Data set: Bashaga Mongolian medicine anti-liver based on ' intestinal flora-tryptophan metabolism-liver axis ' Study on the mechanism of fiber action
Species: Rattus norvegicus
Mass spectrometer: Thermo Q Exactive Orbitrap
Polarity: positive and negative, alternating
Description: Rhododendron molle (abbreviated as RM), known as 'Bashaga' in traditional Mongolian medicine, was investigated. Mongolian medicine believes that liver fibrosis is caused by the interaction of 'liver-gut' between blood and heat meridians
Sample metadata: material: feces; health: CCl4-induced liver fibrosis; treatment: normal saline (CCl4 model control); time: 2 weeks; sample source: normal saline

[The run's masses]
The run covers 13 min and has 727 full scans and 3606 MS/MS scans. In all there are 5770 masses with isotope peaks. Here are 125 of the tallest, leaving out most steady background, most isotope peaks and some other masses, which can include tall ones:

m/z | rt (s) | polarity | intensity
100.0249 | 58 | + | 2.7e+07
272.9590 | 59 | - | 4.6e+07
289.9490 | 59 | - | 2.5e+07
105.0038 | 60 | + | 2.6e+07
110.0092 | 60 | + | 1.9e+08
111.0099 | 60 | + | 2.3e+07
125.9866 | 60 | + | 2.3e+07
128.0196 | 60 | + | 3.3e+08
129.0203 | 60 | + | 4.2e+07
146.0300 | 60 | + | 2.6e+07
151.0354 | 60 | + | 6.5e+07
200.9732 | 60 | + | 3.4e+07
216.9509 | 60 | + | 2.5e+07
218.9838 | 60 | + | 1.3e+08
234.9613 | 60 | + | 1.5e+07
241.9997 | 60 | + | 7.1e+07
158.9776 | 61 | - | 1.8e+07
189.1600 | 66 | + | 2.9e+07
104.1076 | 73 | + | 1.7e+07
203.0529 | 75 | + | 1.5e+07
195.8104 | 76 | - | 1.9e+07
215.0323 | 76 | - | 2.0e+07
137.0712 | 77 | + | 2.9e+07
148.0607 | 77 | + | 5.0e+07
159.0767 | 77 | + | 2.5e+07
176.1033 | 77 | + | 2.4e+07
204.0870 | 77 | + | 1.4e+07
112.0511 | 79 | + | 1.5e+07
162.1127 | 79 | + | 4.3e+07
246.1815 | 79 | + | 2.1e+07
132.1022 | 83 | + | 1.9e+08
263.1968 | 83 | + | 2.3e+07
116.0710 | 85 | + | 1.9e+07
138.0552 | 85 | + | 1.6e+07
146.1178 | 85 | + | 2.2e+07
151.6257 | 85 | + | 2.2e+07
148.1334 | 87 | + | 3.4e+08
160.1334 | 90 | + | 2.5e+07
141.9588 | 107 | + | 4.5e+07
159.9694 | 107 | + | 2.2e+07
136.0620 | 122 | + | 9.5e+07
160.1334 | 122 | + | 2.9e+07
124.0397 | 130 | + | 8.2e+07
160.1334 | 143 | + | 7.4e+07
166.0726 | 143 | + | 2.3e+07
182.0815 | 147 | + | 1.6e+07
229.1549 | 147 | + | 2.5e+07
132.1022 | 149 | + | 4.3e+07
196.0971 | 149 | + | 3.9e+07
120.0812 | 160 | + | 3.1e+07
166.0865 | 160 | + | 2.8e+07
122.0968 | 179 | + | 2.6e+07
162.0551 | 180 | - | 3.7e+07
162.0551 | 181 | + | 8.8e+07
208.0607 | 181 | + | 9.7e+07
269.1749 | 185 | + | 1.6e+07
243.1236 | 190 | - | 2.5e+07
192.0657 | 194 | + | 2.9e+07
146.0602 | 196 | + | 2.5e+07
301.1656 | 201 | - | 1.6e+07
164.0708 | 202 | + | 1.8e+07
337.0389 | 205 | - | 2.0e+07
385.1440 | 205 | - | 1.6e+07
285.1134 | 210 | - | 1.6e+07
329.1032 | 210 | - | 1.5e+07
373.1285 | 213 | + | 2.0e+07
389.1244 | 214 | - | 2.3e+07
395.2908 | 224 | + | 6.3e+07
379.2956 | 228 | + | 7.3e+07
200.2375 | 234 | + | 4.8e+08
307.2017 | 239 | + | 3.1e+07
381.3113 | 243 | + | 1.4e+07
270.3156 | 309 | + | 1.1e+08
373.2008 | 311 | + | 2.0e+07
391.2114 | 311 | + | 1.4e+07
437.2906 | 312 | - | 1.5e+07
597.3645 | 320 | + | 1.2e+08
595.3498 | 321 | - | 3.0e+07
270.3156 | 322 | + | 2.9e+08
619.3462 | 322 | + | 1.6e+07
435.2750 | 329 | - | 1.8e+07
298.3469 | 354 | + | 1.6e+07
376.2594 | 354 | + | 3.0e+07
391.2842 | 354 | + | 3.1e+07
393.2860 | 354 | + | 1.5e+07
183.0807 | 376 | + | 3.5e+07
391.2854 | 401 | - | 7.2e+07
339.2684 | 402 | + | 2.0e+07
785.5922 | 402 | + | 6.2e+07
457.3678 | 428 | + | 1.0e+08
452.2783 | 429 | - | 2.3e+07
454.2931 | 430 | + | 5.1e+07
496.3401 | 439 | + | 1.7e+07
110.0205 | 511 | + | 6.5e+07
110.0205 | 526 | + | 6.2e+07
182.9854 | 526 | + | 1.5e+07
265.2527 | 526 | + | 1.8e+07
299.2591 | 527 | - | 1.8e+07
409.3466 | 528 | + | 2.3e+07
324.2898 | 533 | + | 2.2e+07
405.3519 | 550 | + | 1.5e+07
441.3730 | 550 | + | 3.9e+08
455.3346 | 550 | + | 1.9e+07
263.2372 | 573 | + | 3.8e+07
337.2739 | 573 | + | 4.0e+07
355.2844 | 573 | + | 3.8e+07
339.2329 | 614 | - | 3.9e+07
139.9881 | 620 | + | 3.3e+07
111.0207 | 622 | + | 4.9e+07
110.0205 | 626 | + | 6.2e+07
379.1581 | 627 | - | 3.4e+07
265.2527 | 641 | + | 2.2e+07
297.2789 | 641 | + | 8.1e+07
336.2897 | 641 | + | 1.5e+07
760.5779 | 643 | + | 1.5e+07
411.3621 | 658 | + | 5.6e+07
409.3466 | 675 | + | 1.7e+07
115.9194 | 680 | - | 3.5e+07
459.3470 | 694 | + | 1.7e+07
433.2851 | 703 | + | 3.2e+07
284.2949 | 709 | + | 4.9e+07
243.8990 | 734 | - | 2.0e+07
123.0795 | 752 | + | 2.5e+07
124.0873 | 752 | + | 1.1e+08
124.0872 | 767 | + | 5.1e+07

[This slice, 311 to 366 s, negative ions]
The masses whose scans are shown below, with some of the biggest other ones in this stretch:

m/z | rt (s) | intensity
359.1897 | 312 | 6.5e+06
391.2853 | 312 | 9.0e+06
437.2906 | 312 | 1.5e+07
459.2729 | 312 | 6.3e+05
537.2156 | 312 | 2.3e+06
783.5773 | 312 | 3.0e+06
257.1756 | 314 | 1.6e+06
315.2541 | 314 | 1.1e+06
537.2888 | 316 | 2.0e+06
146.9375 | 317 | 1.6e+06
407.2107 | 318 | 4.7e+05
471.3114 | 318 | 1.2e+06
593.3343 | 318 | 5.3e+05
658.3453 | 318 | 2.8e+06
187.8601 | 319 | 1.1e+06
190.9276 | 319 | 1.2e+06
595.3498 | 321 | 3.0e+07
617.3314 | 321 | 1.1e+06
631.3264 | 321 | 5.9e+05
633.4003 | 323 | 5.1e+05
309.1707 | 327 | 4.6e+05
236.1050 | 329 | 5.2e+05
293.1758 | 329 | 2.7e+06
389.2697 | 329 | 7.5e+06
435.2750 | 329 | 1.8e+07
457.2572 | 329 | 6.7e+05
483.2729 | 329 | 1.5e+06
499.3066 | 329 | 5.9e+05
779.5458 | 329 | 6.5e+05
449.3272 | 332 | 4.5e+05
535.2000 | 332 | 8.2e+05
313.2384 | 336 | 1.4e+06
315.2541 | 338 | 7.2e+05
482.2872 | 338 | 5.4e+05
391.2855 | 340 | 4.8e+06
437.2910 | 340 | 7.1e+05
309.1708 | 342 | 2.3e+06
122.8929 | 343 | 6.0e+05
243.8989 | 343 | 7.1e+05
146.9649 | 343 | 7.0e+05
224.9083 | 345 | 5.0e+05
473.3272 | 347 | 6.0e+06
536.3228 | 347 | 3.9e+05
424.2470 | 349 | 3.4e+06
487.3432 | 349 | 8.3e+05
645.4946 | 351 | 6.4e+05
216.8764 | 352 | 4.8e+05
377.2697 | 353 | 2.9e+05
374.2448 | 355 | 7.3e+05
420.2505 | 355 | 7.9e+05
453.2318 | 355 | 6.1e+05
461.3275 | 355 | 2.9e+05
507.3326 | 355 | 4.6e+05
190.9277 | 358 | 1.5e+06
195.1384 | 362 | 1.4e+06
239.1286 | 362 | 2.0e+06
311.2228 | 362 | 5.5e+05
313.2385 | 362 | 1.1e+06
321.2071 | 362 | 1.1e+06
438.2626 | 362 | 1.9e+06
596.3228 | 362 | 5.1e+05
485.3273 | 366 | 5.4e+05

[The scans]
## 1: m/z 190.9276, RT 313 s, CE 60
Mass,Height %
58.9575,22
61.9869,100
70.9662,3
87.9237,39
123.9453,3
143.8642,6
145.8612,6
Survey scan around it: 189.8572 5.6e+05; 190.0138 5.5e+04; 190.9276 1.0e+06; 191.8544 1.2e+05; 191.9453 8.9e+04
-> Likely inorganic or metal-containing ion. (p = 0.80)

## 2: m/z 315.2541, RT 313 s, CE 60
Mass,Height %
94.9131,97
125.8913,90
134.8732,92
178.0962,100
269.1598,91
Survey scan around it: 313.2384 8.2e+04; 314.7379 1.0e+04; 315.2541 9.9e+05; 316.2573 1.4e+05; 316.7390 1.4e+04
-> Ion formula C18H35O4-; adduct and structure open. Much of the strong signal is not assigned to this ion.

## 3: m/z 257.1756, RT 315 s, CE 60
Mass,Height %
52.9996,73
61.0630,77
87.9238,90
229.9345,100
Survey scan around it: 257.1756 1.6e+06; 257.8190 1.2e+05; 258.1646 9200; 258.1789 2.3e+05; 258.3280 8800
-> Tentative composition C14H25O4-. Much of the strong signal is not assigned to this ion.

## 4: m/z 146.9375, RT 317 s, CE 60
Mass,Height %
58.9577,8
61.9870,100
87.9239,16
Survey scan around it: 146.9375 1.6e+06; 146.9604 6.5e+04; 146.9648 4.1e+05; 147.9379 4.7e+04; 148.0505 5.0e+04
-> Likely inorganic or metal-containing ion. (p = 0.80)

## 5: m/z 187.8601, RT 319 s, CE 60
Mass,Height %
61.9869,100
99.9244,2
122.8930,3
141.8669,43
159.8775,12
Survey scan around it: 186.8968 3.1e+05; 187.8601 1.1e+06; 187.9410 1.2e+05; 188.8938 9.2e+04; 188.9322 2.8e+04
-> Likely inorganic or metal-containing ion. (p = 0.80)

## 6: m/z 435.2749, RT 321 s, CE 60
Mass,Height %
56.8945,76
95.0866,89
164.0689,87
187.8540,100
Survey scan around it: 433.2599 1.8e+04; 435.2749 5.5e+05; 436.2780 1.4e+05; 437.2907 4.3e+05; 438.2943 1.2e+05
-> Tentative composition C25H39O6-. (p = 0.54).
Assigned peaks:
- m/z 95.0866 C7H11-

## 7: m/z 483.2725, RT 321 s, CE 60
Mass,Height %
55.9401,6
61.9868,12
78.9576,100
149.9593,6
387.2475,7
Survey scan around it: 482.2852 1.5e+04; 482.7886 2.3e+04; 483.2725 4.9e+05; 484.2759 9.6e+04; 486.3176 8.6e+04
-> Tentative composition C22H44O9P-. A better scan would help confirm this. Much of the strong signal is not assigned to this ion.

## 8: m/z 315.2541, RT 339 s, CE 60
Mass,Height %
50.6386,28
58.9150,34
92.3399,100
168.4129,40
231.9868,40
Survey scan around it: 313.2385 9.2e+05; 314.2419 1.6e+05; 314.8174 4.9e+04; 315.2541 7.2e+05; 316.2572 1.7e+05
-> Ion formula C18H35O4-; adduct and structure open. A better scan would help confirm this. Much of the strong signal is not assigned to this ion.

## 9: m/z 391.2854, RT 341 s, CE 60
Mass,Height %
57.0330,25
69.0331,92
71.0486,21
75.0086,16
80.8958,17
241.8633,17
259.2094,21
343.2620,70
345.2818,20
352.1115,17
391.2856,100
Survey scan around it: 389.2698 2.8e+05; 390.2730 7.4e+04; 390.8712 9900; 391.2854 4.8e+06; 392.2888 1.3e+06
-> Tentative composition C24H39O4-. Another ion of the same compound would help confirm this. Much of the strong signal is not assigned to this ion.

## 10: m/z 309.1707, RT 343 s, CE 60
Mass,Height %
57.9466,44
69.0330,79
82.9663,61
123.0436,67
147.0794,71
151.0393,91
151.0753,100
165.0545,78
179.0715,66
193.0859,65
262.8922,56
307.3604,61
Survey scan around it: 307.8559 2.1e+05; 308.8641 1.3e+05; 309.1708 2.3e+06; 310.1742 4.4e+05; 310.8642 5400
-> Tentative composition C17H25O5-. Much of the strong signal is not assigned to this ion.

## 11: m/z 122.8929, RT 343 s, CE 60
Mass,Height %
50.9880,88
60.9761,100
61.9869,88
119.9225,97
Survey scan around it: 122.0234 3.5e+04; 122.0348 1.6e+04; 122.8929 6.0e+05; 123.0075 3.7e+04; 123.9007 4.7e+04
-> Likely inorganic or metal-containing ion. (p = 0.65)

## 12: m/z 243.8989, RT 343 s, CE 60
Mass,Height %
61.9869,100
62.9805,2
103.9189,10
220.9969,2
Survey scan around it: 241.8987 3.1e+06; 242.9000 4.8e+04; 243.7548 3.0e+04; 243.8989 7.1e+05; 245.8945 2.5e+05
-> Likely inorganic or metal-containing ion. (p = 0.65)

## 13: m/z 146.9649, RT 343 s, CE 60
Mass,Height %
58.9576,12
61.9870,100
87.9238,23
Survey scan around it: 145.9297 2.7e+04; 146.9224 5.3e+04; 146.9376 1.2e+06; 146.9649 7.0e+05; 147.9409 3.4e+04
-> Likely inorganic or metal-containing ion. A better scan would help confirm this. (p = 0.78) The spectrum may be mixed.

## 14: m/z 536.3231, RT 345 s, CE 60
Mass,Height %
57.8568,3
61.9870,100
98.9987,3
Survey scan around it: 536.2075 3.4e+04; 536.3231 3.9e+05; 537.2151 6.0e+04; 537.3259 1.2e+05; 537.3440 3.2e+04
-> Tentative composition C29H46NO8-. A better scan would help confirm this.

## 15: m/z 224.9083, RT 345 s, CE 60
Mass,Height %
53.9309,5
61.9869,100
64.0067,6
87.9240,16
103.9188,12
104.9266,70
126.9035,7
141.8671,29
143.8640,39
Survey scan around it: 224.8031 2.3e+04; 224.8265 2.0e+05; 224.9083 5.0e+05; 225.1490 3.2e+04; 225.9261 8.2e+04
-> Likely inorganic or metal-containing ion. (p = 0.80)

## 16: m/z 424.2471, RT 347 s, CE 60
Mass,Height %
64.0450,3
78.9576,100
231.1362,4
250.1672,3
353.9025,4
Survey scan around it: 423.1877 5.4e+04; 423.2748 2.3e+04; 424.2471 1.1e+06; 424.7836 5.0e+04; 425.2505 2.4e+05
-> Ion formula C19H39NO7P-; adduct and structure open.

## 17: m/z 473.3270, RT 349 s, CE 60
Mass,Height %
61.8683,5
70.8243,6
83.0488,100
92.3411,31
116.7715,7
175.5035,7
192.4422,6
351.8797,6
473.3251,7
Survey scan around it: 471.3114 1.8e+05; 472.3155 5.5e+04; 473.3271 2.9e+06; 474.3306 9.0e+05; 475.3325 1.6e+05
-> Tentative composition C29H45O5-. A better scan would help confirm this.

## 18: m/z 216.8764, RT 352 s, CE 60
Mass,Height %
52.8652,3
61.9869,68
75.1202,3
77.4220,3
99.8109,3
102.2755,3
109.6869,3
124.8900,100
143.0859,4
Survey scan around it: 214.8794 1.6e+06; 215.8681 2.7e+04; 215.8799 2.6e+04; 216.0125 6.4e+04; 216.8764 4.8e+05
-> Likely inorganic or metal-containing ion. A better scan would help confirm this. (p = 0.75)

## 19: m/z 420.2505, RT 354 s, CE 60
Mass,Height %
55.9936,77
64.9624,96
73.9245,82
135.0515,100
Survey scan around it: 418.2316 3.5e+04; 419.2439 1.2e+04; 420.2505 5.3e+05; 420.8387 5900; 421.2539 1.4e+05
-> Tentative composition C22H34N3O5-. A better scan would help confirm this. Much of the strong signal is not assigned to this ion.

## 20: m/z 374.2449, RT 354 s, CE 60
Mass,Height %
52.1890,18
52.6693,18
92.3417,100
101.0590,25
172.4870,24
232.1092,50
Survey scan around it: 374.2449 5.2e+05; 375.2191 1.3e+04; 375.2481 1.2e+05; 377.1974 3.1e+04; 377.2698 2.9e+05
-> Tentative composition C21H32N3O3-. Another ion of the same compound would help confirm this. Much of the strong signal is not assigned to this ion.

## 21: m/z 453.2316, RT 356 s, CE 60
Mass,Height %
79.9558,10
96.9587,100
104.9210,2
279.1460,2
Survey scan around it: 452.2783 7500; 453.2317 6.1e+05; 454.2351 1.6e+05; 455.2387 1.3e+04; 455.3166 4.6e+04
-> Tentative composition C24H37O6S-. A better scan would help confirm this.

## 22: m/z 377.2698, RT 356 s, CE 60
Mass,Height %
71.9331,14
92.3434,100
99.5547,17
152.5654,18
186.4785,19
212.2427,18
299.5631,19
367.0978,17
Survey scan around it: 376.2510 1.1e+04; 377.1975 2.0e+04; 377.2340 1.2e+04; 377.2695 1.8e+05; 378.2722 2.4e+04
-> Tentative composition C23H37O4-. Much of the strong signal is not assigned to this ion.

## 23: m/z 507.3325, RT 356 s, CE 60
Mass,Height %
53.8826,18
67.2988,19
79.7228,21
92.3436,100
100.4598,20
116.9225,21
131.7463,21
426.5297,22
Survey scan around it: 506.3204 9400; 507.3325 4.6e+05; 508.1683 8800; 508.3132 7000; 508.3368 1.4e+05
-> Tentative composition C29H47O7-. Another ion of the same compound would help confirm this. Much of the strong signal is not assigned to this ion.

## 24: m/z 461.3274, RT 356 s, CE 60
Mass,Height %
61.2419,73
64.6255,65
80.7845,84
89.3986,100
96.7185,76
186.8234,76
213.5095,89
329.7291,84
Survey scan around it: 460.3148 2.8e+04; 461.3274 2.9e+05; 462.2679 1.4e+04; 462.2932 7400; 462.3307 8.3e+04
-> Tentative composition C28H45O5-. A better scan would help confirm this. Much of the strong signal is not assigned to this ion.

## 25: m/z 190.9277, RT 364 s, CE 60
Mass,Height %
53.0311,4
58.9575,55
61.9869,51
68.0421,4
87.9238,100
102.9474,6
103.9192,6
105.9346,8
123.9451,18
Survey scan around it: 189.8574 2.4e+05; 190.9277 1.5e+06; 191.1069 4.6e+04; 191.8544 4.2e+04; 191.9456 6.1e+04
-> Likely inorganic or metal-containing ion. (p = 0.80)

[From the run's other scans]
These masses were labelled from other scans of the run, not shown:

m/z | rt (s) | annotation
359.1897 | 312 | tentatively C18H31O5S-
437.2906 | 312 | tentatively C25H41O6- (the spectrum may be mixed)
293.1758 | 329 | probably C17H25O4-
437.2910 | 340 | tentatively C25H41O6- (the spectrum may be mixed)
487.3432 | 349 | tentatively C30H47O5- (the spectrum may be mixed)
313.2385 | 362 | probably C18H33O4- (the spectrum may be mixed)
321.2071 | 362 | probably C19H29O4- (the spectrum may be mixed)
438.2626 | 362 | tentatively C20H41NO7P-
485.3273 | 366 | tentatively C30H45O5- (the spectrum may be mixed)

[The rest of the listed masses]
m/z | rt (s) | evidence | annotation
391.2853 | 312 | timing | probably [M-H]- of the molecule that gives 437.2906 (tentatively C24H40O4)
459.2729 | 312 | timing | probably [M-H+HCOONa]- of the molecule that gives 437.2906 (tentatively C24H40O4)
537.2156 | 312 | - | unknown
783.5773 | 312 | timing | probably [2M-H]- of the molecule that gives 437.2906 (tentatively C24H40O4)
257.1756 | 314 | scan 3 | tentatively C14H25O4- (the spectrum may be mixed)
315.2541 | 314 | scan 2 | probably C18H35O4- (the spectrum may be mixed)
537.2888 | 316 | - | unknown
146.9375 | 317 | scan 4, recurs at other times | probably an inorganic or metal-containing ion (perhaps background, or a peak's tail)
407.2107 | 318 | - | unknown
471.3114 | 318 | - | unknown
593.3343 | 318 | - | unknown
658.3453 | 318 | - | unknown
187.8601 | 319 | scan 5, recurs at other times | probably an inorganic or metal-containing ion (perhaps background, or a peak's tail)
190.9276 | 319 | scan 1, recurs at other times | probably an inorganic or metal-containing ion (perhaps background, or a peak's tail)
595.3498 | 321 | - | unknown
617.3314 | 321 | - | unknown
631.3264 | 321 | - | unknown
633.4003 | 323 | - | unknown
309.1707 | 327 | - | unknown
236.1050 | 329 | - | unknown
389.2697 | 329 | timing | probably [M-H]- of the molecule that gives 435.2750 (tentatively C24H38O4)
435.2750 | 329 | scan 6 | tentatively C25H39O6-, which with 389.2697, 457.2572 and 779.5458 fits [M+HCOO]- of C24H38O4
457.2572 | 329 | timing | probably [M-H+HCOONa]- of the molecule that gives 435.2750 (tentatively C24H38O4)
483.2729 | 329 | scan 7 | tentatively C22H44O9P- (the spectrum may be mixed)
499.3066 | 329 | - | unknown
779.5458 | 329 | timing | probably [2M-H]- of the molecule that gives 435.2750 (tentatively C24H38O4)
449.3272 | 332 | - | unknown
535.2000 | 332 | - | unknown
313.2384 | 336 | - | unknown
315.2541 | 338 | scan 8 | probably C18H35O4- (the spectrum may be mixed)
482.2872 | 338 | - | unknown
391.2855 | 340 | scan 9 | tentatively C24H39O4- (the spectrum may be mixed)
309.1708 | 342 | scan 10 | tentatively C17H25O5- (the spectrum may be mixed)
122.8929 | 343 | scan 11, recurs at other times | probably an inorganic or metal-containing ion (perhaps background, or a peak's tail)
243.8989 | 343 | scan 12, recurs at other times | probably an inorganic or metal-containing ion (perhaps background, or a peak's tail)
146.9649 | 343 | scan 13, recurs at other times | probably an inorganic or metal-containing ion (perhaps background, or a peak's tail)
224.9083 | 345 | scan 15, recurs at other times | probably an inorganic or metal-containing ion (perhaps background, or a peak's tail)
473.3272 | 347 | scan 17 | tentatively C29H45O5-
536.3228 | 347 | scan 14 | tentatively C29H46NO8-
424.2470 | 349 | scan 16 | probably C19H39NO7P-
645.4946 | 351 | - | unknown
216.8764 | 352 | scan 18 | probably an inorganic or metal-containing ion
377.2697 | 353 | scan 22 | tentatively C23H37O4- (the spectrum may be mixed)
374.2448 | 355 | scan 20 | tentatively C21H32N3O3- (the spectrum may be mixed)
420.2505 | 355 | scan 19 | tentatively C22H34N3O5- (the spectrum may be mixed)
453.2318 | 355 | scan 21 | tentatively C24H37O6S-
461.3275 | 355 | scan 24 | tentatively C28H45O5- (the spectrum may be mixed)
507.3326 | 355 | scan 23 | tentatively C29H47O7- (the spectrum may be mixed)
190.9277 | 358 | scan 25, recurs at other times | probably an inorganic or metal-containing ion (perhaps background, or a peak's tail)
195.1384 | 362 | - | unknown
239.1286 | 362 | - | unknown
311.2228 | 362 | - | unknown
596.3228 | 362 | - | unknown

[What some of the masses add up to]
- At 312 s, 4 masses probably come from one molecule, C24H40O4: 437.2906 [M+HCOO]-, 391.2853 [M-H]-, 459.2729 [M-H+HCOONa]- and 783.5773 [2M-H]-.
- At 329 s, 4 masses probably come from one molecule, C24H38O4: 435.2750 [M+HCOO]-, 389.2697 [M-H]-, 457.2572 [M-H+HCOONa]- and 779.5458 [2M-H]-.